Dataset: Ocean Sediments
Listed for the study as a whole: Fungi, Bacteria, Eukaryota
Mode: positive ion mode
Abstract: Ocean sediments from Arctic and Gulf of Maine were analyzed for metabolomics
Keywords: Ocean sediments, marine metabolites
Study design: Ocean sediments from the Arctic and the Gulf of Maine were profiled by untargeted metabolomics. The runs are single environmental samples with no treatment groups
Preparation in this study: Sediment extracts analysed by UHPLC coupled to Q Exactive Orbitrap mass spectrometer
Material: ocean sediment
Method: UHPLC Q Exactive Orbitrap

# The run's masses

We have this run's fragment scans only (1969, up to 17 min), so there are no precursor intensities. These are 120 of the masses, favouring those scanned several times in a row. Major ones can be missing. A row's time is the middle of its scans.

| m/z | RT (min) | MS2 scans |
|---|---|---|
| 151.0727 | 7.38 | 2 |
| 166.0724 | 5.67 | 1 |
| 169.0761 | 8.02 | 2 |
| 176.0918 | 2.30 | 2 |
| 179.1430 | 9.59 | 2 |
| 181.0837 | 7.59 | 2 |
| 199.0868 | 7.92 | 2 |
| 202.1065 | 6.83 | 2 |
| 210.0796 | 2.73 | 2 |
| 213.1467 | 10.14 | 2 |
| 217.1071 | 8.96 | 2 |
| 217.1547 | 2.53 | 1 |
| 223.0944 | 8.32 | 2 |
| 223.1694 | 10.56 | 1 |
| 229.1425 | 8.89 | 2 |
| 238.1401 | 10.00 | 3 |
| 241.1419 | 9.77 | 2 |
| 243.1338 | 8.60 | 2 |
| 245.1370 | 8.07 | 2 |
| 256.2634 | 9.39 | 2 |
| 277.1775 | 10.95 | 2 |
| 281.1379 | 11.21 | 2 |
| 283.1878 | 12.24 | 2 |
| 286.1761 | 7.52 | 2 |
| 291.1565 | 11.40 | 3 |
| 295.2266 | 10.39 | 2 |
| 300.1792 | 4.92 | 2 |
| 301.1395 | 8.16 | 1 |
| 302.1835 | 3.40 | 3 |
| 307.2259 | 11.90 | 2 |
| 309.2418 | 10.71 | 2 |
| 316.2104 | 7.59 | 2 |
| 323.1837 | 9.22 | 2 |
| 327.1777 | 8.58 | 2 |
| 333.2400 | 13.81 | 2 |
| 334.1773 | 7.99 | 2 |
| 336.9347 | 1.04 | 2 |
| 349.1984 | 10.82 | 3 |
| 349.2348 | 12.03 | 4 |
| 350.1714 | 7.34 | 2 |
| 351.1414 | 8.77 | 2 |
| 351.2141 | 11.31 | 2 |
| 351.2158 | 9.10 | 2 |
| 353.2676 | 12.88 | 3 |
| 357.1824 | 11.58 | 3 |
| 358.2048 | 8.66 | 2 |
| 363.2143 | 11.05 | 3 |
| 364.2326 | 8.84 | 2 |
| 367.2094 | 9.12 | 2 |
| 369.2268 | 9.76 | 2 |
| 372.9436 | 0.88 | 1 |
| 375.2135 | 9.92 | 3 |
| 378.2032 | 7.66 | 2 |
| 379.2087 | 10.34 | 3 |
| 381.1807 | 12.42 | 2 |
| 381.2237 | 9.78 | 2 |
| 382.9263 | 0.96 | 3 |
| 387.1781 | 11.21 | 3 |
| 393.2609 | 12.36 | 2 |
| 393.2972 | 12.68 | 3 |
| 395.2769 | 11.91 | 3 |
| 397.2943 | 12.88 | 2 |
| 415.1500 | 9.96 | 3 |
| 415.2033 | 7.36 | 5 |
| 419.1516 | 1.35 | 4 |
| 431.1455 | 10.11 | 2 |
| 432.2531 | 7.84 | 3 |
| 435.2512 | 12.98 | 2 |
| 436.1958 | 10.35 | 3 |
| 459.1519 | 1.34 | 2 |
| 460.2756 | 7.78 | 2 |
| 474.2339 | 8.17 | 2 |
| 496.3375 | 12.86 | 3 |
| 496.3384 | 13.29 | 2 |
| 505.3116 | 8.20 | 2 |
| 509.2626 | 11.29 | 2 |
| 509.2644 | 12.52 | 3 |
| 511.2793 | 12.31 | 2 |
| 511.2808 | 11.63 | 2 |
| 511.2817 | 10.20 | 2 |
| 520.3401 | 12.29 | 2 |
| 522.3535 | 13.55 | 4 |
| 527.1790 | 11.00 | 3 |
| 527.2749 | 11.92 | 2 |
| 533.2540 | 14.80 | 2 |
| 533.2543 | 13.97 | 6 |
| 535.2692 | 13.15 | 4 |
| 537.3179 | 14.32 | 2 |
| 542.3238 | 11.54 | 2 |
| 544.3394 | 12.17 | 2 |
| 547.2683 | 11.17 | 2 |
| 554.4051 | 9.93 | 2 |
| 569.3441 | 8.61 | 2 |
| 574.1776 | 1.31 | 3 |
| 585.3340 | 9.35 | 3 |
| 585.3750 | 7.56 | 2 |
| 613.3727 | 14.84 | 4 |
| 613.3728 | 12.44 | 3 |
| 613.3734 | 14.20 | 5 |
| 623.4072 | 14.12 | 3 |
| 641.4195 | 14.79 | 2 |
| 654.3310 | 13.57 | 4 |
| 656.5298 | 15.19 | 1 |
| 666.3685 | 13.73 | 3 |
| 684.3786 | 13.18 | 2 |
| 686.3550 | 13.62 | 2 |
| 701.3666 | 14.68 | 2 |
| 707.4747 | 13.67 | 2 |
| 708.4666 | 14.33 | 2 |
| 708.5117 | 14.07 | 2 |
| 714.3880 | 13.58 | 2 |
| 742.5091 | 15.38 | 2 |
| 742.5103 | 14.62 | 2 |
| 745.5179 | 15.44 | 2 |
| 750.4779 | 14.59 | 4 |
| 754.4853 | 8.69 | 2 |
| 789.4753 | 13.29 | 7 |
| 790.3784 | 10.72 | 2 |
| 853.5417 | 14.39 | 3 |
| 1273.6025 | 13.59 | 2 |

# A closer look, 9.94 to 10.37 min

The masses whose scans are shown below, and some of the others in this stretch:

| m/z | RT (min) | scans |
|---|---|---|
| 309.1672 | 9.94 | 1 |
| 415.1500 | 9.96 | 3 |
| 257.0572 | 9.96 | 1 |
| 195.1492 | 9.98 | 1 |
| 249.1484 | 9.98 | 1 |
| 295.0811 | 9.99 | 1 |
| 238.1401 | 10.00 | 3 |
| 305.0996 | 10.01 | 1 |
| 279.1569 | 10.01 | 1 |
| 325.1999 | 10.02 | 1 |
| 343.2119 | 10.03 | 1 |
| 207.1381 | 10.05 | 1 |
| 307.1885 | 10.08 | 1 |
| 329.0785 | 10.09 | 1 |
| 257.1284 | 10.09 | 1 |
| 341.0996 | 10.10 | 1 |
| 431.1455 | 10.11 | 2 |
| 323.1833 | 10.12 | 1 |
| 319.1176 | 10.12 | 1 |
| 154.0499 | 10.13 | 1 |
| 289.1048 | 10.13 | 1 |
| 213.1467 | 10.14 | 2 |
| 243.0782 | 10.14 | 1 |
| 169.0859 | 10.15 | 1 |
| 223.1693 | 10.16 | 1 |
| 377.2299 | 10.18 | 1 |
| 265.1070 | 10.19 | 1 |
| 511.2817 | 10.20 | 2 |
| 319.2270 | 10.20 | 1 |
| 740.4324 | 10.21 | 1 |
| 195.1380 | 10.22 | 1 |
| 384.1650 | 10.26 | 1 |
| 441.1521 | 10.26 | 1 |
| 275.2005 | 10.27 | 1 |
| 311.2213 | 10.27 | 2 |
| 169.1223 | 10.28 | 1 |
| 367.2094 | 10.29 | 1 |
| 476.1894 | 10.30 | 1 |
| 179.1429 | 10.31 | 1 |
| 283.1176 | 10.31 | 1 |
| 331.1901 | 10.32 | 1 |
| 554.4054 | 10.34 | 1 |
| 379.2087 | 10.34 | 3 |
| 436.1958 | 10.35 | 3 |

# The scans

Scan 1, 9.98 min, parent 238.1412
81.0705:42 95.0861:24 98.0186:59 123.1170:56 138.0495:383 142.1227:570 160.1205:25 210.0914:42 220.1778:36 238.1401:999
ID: Small ions: 142.1227 C8H16NO+, 123.1170 C9H15+, 81.0705 C6H9+. No confident formula. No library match.

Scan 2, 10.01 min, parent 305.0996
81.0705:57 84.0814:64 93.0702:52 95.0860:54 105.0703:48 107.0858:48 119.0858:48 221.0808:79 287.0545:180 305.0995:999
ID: Small ions: 119.0858 C9H11+, 107.0858 C8H11+, 105.0703 C8H9+, 95.0860 C7H11+, 93.0702 C7H9+, 84.0814 C5H10N+, 81.0705 C6H9+. Commonly read as 84.0814 (lysine or pipecolate immonium), though other structures fit. No confident formula. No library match.

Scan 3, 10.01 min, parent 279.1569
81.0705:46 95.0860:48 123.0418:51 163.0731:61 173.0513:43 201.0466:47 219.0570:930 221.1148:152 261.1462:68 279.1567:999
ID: Tentative composition C14H24NaO4+. This scan alone may not settle the call.

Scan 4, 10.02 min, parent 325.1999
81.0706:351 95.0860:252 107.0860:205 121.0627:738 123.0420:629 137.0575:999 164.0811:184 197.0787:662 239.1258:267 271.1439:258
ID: Small ions: 107.0860 C8H11+, 95.0860 C7H11+, 81.0706 C6H9+. No confident formula. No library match.

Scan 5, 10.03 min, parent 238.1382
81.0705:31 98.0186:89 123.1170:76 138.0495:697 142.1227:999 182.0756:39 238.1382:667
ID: Small ions: 123.1170 C9H15+. No confident formula. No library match.

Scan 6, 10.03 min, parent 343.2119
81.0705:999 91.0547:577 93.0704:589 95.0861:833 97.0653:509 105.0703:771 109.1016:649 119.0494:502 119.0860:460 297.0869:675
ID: Small ions: 119.0860 C9H11+, 109.1016 C8H13+, 105.0703 C8H9+, 97.0653 C6H9O+, 95.0861 C7H11+, 93.0704 C7H9+, 91.0547 C7H7+, 81.0705 C6H9+. Commonly read as 91.0547 (benzyl or tropylium), though other structures fit. No confident formula. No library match.

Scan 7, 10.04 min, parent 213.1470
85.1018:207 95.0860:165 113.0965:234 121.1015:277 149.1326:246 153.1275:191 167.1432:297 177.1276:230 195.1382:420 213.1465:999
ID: Small ions: 167.1432 C11H19O+, 153.1275 C10H17O+, 149.1326 C11H17+, 121.1015 C9H13+, 113.0965 C7H13O+, 95.0860 C7H11+, 85.1018 C6H13+. No confident formula. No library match.

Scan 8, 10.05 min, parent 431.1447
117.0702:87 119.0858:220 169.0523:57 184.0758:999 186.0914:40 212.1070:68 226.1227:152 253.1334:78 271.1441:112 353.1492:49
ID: Tentative formulas, best first: C21H23N2O8+, score 0.87. If right, neutral C21H22N2O8, [M+H]+. Under C21H23N2O8+: peaks explained: 353.1492 C20H21N2O4+, 271.1441 C16H19N2O2+, 253.1334 C16H17N2O+, 226.1227 C15H16NO+, 212.1070 C14H14NO+, 184.0758 C12H10NO+, 119.0858 C9H11+, 117.0702 C9H9+. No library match.

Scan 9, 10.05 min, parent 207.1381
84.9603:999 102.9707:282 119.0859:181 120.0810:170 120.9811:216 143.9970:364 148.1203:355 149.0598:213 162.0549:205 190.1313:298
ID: Small ions: 119.0859 C9H11+. No confident formula. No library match.

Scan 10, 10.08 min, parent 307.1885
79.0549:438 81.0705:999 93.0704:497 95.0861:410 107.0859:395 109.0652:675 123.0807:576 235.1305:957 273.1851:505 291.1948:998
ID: Small ions: 123.0807 C8H11O+, 109.0652 C7H9O+, 107.0859 C8H11+, 95.0861 C7H11+, 93.0704 C7H9+, 81.0705 C6H9+, 79.0549 C6H7+. No confident formula. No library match.

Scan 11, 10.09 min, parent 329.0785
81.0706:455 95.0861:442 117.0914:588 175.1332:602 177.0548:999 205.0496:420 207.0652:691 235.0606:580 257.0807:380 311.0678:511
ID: Tentatively Peyroisocoumarin A, COc1cc(O)c2c(=O)oc(CC(O)C(Cl)C(C)O)cc2c1 or a related isomer (C15H17ClO6, [M+H]+). (p = 0.52).
Peaks:
  81.0706 = C6H9+
  95.0861 = C7H11+
  117.0914 = C6H13O2+
  177.0548 = C10H9O3+
  205.0496 = C11H9O4+
  207.0652 = C11H11O4+
  235.0606 = C12H11O5+
  257.0807 = C15H13O4+
  311.0678 = C15H16ClO5+
Possible structures for C15H17ClO6 [M+H]+ (probability):
  Peyroisocoumarin A, COc1cc(O)c2c(=O)oc(CC(O)C(Cl)C(C)O)cc2c1 0.32
  COc1cc(O)c2c(=O)oc(CC(O)CC(O)CCl)cc2c1 (in silico) 0.03
  not listed 0.65

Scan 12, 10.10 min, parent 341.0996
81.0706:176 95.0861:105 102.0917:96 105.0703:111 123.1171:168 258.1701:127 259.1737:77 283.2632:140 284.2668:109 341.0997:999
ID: Small ions: 123.1171 C9H15+, 105.0703 C8H9+, 102.0917 C5H12NO+, 95.0861 C7H11+, 81.0706 C6H9+. No confident formula. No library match.

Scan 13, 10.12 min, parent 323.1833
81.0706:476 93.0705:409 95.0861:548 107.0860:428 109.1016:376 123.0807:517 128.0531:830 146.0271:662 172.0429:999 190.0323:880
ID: Small ions: 123.0807 C8H11O+, 109.1016 C8H13+, 107.0860 C8H11+, 95.0861 C7H11+, 93.0705 C7H9+. No confident formula. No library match.

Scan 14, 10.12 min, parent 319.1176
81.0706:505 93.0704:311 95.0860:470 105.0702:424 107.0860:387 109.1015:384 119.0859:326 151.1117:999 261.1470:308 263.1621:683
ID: Small ions: 151.1117 C10H15O+, 119.0859 C9H11+, 109.1015 C8H13+, 107.0860 C8H11+, 105.0702 C8H9+, 95.0860 C7H11+, 93.0704 C7H9+, 81.0706 C6H9+. No confident formula. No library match.

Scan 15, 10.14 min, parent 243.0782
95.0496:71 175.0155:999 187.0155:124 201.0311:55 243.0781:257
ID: C11H16O4P+; most likely C11H15O4P as [M+H]+. No structure assigned. (p = 0.77).
Peaks:
  95.0496 = C6H7O+
  175.0155 = C6H8O4P+
  187.0155 = C7H8O4P+
  201.0311 = C8H10O4P+
  243.0781 = precursor
Possible structures for C11H15O4P [M+H]+ (probability):
  CC1(C)COP(=O)(Oc2ccccc2)OC1 0.49
  CC1(C)CCOP(=O)(Oc2ccccc2)O1 0.08
  CC1CC(C)OP(=O)(Oc2ccccc2)O1 0.03
  not listed 0.40

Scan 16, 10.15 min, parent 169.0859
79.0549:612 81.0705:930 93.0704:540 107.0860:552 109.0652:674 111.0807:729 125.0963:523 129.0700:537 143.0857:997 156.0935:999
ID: The ion is C9H13O3+. (p = 1.00).
Peaks:
  79.0549 = C6H7+
  81.0705 = C6H9+
  93.0704 = C7H9+
  107.0860 = C8H11+
  109.0652 = C7H9O+
  111.0807 = C7H11O+
  125.0963 = C8H13O+

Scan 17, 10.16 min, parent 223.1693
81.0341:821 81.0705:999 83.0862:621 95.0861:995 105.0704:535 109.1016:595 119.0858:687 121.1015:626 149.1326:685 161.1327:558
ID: C14H23O2+; most likely C14H22O2 as [M+H]+. No structure assigned. (p = 0.85).
Peaks:
  81.0341 = C5H5O+
  81.0705 = C6H9+
  83.0862 = C6H11+
  95.0861 = C7H11+
  105.0704 = C8H9+
  109.1016 = C8H13+
  119.0858 = C9H11+
  121.1015 = C9H13+
  149.1326 = C11H17+
  161.1327 = C12H17+

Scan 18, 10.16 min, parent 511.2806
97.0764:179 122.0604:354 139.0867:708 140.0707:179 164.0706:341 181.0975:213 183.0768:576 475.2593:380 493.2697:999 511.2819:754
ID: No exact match. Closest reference: a known compound, CC(=O)C1C(C)CC2C1C=CC1C3CC=CC(=O)NCCCc4[nH]c(O)c(c4O)C(=O)C=CC3CC12 ([M+H]+ 493.2697), shifted by +18.0106 (+H2O). That gives C29H39N2O6+. Most simply water added: a hydrated form, or a less dehydrated ion of the same compound, position undetermined. The link is tentative.
Peaks:
  97.0764 = C5H9N2+
  122.0604 = C7H8NO+
  139.0867 = C7H11N2O+
  140.0707 = C7H10NO2+
  164.0706 = C9H10NO2+
  181.0975 = C9H13N2O2+
  183.0768 = C8H11N2O3+
  475.2593 = C29H35N2O4+
  493.2697 = C29H37N2O5+
  511.2819 = precursor

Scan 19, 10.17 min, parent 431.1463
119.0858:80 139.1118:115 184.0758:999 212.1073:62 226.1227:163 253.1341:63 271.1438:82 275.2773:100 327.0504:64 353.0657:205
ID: Small ions: 139.1118 C9H15O+, 119.0858 C9H11+. No confident formula. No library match.

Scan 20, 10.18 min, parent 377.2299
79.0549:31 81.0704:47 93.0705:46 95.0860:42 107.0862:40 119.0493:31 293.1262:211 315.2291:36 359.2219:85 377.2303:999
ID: Tentative composition C20H34NaO5+. (p = 0.86).
Peaks:
  79.0549 = C6H7+
  81.0704 = C6H9+
  93.0705 = C7H9+
  95.0860 = C7H11+
  107.0862 = C8H11+
  119.0493 = C8H7O+
  315.2291 = C19H32NaO2+
  377.2303 = precursor
Possible structures for C20H34O5 [M+Na]+ (probability):
  dinoprost, CCCCCC(O)C=CC1C(O)CC(O)C1CC=CCCCC(=O)O 0.07
  6-beta-Prostaglandin I1, CCCCCC(O)C=CC1C(O)CC2OC(CCCCC(=O)O)CC21 0.05
  not listed 0.88

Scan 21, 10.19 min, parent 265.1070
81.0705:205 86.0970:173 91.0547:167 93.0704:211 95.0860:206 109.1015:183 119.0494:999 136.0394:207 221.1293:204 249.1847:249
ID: Neutral losses: C6H10O4 to 119.0494. Small ions: 109.1015 C8H13+, 95.0860 C7H11+, 93.0704 C7H9+, 91.0547 C7H7+, 86.0970 C5H12N+, 81.0705 C6H9+. Commonly read as 91.0547 (benzyl or tropylium), 86.0970 (leucine or isoleucine immonium), though other structures fit. No confident formula. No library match.

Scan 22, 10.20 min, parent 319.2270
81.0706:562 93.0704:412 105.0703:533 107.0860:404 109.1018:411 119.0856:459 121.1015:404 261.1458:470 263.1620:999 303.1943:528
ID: Small ions: 121.1015 C9H13+, 119.0856 C9H11+, 109.1018 C8H13+, 107.0860 C8H11+, 105.0703 C8H9+, 93.0704 C7H9+, 81.0706 C6H9+. No confident formula. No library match.

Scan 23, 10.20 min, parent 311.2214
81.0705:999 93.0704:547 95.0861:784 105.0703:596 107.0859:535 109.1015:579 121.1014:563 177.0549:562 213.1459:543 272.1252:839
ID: Likely Sterebin A, CC(=O)C=CC1C(C)(O)C(O)C(O)C2C(C)(C)CCCC21C (C18H30O4, [M+H]+). (p = 0.76).
Peaks:
  81.0705 = C6H9+
  93.0704 = C7H9+
  95.0861 = C7H11+
  105.0703 = C8H9+
  107.0859 = C8H11+
  109.1015 = C8H13+
  121.1014 = C9H13+
Possible structures for C18H30O4 [M+H]+ (probability):
  Sterebin A, CC(=O)C=CC1C(C)(O)C(O)C(O)C2C(C)(C)CCCC21C 0.76
  not listed 0.24

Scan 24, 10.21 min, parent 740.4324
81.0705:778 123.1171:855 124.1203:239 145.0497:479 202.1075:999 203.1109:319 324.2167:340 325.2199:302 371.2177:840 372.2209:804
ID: Small ions: 145.0497 C6H9O4+, 123.1171 C9H15+, 81.0705 C6H9+. No confident formula. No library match.

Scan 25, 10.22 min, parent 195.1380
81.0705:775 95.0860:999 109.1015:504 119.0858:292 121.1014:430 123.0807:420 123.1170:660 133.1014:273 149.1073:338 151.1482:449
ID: The ion is C12H19O2+. (p = 1.00).
Peaks:
  81.0705 = C6H9+
  95.0860 = C7H11+
  109.1015 = C8H13+
  119.0858 = C9H11+
  121.1014 = C9H13+
  123.0807 = C8H11O+
  123.1170 = C9H15+
  133.1014 = C10H13+
  151.1482 = C11H19+

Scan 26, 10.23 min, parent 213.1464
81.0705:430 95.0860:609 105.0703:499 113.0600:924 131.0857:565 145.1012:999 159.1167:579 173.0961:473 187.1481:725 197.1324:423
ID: No confident formula. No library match.

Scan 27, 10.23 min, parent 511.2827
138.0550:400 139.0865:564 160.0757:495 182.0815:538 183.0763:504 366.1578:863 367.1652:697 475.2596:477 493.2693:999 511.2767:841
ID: Small ions: 160.0757 C10H10NO+, 139.0865 C7H11N2O+, 138.0550 C7H8NO2+. No confident formula. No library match.

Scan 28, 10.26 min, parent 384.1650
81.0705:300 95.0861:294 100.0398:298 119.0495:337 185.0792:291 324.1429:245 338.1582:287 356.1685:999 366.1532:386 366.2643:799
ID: Small ions: 100.0398 C4H6NO2+, 95.0861 C7H11+, 81.0705 C6H9+. No confident formula. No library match.

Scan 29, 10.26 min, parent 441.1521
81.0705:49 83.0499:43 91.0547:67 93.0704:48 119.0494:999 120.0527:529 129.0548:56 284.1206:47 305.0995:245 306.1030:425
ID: C22H26NaO8+; most likely C22H26O8 as [M+Na]+. No structure assigned. (p = 0.93). Likely class: Benzene and substituted derivatives.
Peaks:
  81.0705 = C6H9+
  83.0499 = C5H7O+
  91.0547 = C7H7+
  93.0704 = C7H9+
  119.0494 = C8H7O+
  129.0548 = C6H9O3+
  305.0995 = C14H18NaO6+

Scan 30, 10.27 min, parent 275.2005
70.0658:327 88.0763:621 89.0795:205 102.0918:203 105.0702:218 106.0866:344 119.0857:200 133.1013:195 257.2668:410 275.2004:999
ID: Small ions: 133.1013 C10H13+, 119.0857 C9H11+, 105.0702 C8H9+. No confident formula. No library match.

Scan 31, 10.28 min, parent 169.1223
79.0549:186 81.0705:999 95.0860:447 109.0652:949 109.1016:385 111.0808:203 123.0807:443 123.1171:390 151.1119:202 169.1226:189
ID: The ion is C10H17O2+. (p = 1.00).
Peaks:
  79.0549 = C6H7+
  81.0705 = C6H9+
  95.0860 = C7H11+
  109.0652 = C7H9O+
  109.1016 = C8H13+
  111.0808 = C7H11O+
  123.0807 = C8H11O+
  123.1171 = C9H15+
  151.1119 = C10H15O+
  169.1226 = precursor

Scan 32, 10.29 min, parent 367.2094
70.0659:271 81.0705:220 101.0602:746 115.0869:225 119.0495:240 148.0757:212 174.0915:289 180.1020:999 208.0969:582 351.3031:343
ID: Small ions: 148.0757 C9H10NO+, 115.0869 C5H11N2O+, 101.0602 C5H9O2+, 81.0705 C6H9+. No confident formula. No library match.

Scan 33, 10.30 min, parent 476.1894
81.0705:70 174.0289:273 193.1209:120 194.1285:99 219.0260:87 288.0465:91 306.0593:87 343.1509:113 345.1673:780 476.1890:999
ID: C22H31NNaO9+; most likely C22H31NO9 as [M+Na]+. No structure assigned. (p = 0.93).
Peaks:
  81.0705 = C6H9+
  174.0289 = C8H7NaO3+•
  193.1209 = C10H18NaO2+
  219.0260 = C9H8NaO5+
  306.0593 = C12H13NNaO7+
  345.1673 = C18H26NaO5+
  476.1890 = precursor

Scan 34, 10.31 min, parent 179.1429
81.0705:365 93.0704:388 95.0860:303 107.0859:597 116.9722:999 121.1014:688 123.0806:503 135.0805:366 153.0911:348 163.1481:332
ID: The ion is C12H19O+. (p = 1.00).
Peaks:
  81.0705 = C6H9+
  93.0704 = C7H9+
  95.0860 = C7H11+
  107.0859 = C8H11+
  121.1014 = C9H13+
  123.0806 = C8H11O+
  135.0805 = C9H11O+

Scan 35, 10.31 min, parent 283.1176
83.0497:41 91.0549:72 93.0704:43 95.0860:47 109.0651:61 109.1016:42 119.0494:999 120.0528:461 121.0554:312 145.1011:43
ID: C14H19O6+; most likely C14H18O6 as [M+H]+. No structure assigned. (p = 0.87). Likely class: Benzene and substituted derivatives.
Peaks:
  83.0497 = C5H7O+
  91.0549 = C7H7+
  93.0704 = C7H9+
  95.0860 = C7H11+
  109.0651 = C7H9O+
  109.1016 = C8H13+
  119.0494 = C8H7O+
  145.1011 = C11H13+

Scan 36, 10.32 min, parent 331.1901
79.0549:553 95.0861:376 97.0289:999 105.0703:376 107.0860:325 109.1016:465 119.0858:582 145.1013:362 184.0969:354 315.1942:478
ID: The ion is C20H27O4+. (p = 1.00).
Peaks:
  79.0549 = C6H7+
  95.0861 = C7H11+
  97.0289 = C5H5O2+
  105.0703 = C8H9+
  107.0860 = C8H11+
  109.1016 = C8H13+
  119.0858 = C9H11+
  145.1013 = C11H13+

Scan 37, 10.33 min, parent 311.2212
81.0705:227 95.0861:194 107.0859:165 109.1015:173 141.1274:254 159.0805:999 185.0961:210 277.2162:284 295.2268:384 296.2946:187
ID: The ion is C18H31O4+. (p = 1.00).
Peaks:
  81.0705 = C6H9+
  95.0861 = C7H11+
  107.0859 = C8H11+
  109.1015 = C8H13+
  141.1274 = C9H17O+
  159.0805 = C11H11O+

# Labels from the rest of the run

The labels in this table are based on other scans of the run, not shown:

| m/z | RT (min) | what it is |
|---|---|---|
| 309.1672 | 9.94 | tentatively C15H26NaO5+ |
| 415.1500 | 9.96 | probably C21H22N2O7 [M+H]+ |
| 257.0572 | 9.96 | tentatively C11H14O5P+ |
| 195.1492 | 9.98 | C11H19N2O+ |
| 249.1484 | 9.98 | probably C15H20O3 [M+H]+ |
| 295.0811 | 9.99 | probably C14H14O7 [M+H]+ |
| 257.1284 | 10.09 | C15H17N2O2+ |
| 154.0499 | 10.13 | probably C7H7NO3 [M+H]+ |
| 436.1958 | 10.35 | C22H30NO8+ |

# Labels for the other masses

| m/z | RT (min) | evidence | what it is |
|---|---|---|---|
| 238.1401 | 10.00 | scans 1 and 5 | not assigned |
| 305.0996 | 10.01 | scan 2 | not assigned |
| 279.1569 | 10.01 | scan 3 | tentatively C14H24NaO4+ |
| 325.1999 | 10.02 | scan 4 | not assigned |
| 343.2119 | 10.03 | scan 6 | not assigned |
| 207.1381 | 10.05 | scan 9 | not assigned |
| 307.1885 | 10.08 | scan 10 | not assigned |
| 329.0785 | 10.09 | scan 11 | tentatively Peyroisocoumarin A or an isomer, C15H17ClO6 [M+H]+ |
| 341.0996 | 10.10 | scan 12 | not assigned |
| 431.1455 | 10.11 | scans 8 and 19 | not assigned |
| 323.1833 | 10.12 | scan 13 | not assigned |
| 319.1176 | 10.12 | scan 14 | not assigned |
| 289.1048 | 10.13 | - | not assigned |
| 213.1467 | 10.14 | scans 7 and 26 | not assigned |
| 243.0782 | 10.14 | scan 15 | probably C11H15O4P [M+H]+ |
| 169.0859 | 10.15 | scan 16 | C9H13O3+ |
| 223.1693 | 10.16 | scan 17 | probably C14H22O2 [M+H]+ |
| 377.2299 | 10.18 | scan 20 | tentatively C20H34NaO5+ |
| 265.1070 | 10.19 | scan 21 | not assigned |
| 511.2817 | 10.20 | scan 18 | C29H39N2O6+ |
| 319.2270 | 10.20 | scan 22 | not assigned |
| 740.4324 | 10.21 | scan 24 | not assigned |
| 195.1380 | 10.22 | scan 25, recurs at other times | C12H19O2+ (perhaps background, or a peak's tail) |
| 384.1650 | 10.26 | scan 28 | not assigned |
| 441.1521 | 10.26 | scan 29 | probably C22H26O8 [M+Na]+ |
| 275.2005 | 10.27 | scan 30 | not assigned |
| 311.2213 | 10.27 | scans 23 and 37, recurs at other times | likely Sterebin A, C18H30O4 [M+H]+ (perhaps background, or a peak's tail) |
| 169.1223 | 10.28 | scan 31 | C10H17O2+ |
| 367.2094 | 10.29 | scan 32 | not assigned |
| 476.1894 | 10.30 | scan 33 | probably C22H31NO9 [M+Na]+ |
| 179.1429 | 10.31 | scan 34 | C12H19O+ |
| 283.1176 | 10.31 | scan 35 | probably C14H18O6 [M+H]+ |
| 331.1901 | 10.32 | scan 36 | C20H27O4+ |
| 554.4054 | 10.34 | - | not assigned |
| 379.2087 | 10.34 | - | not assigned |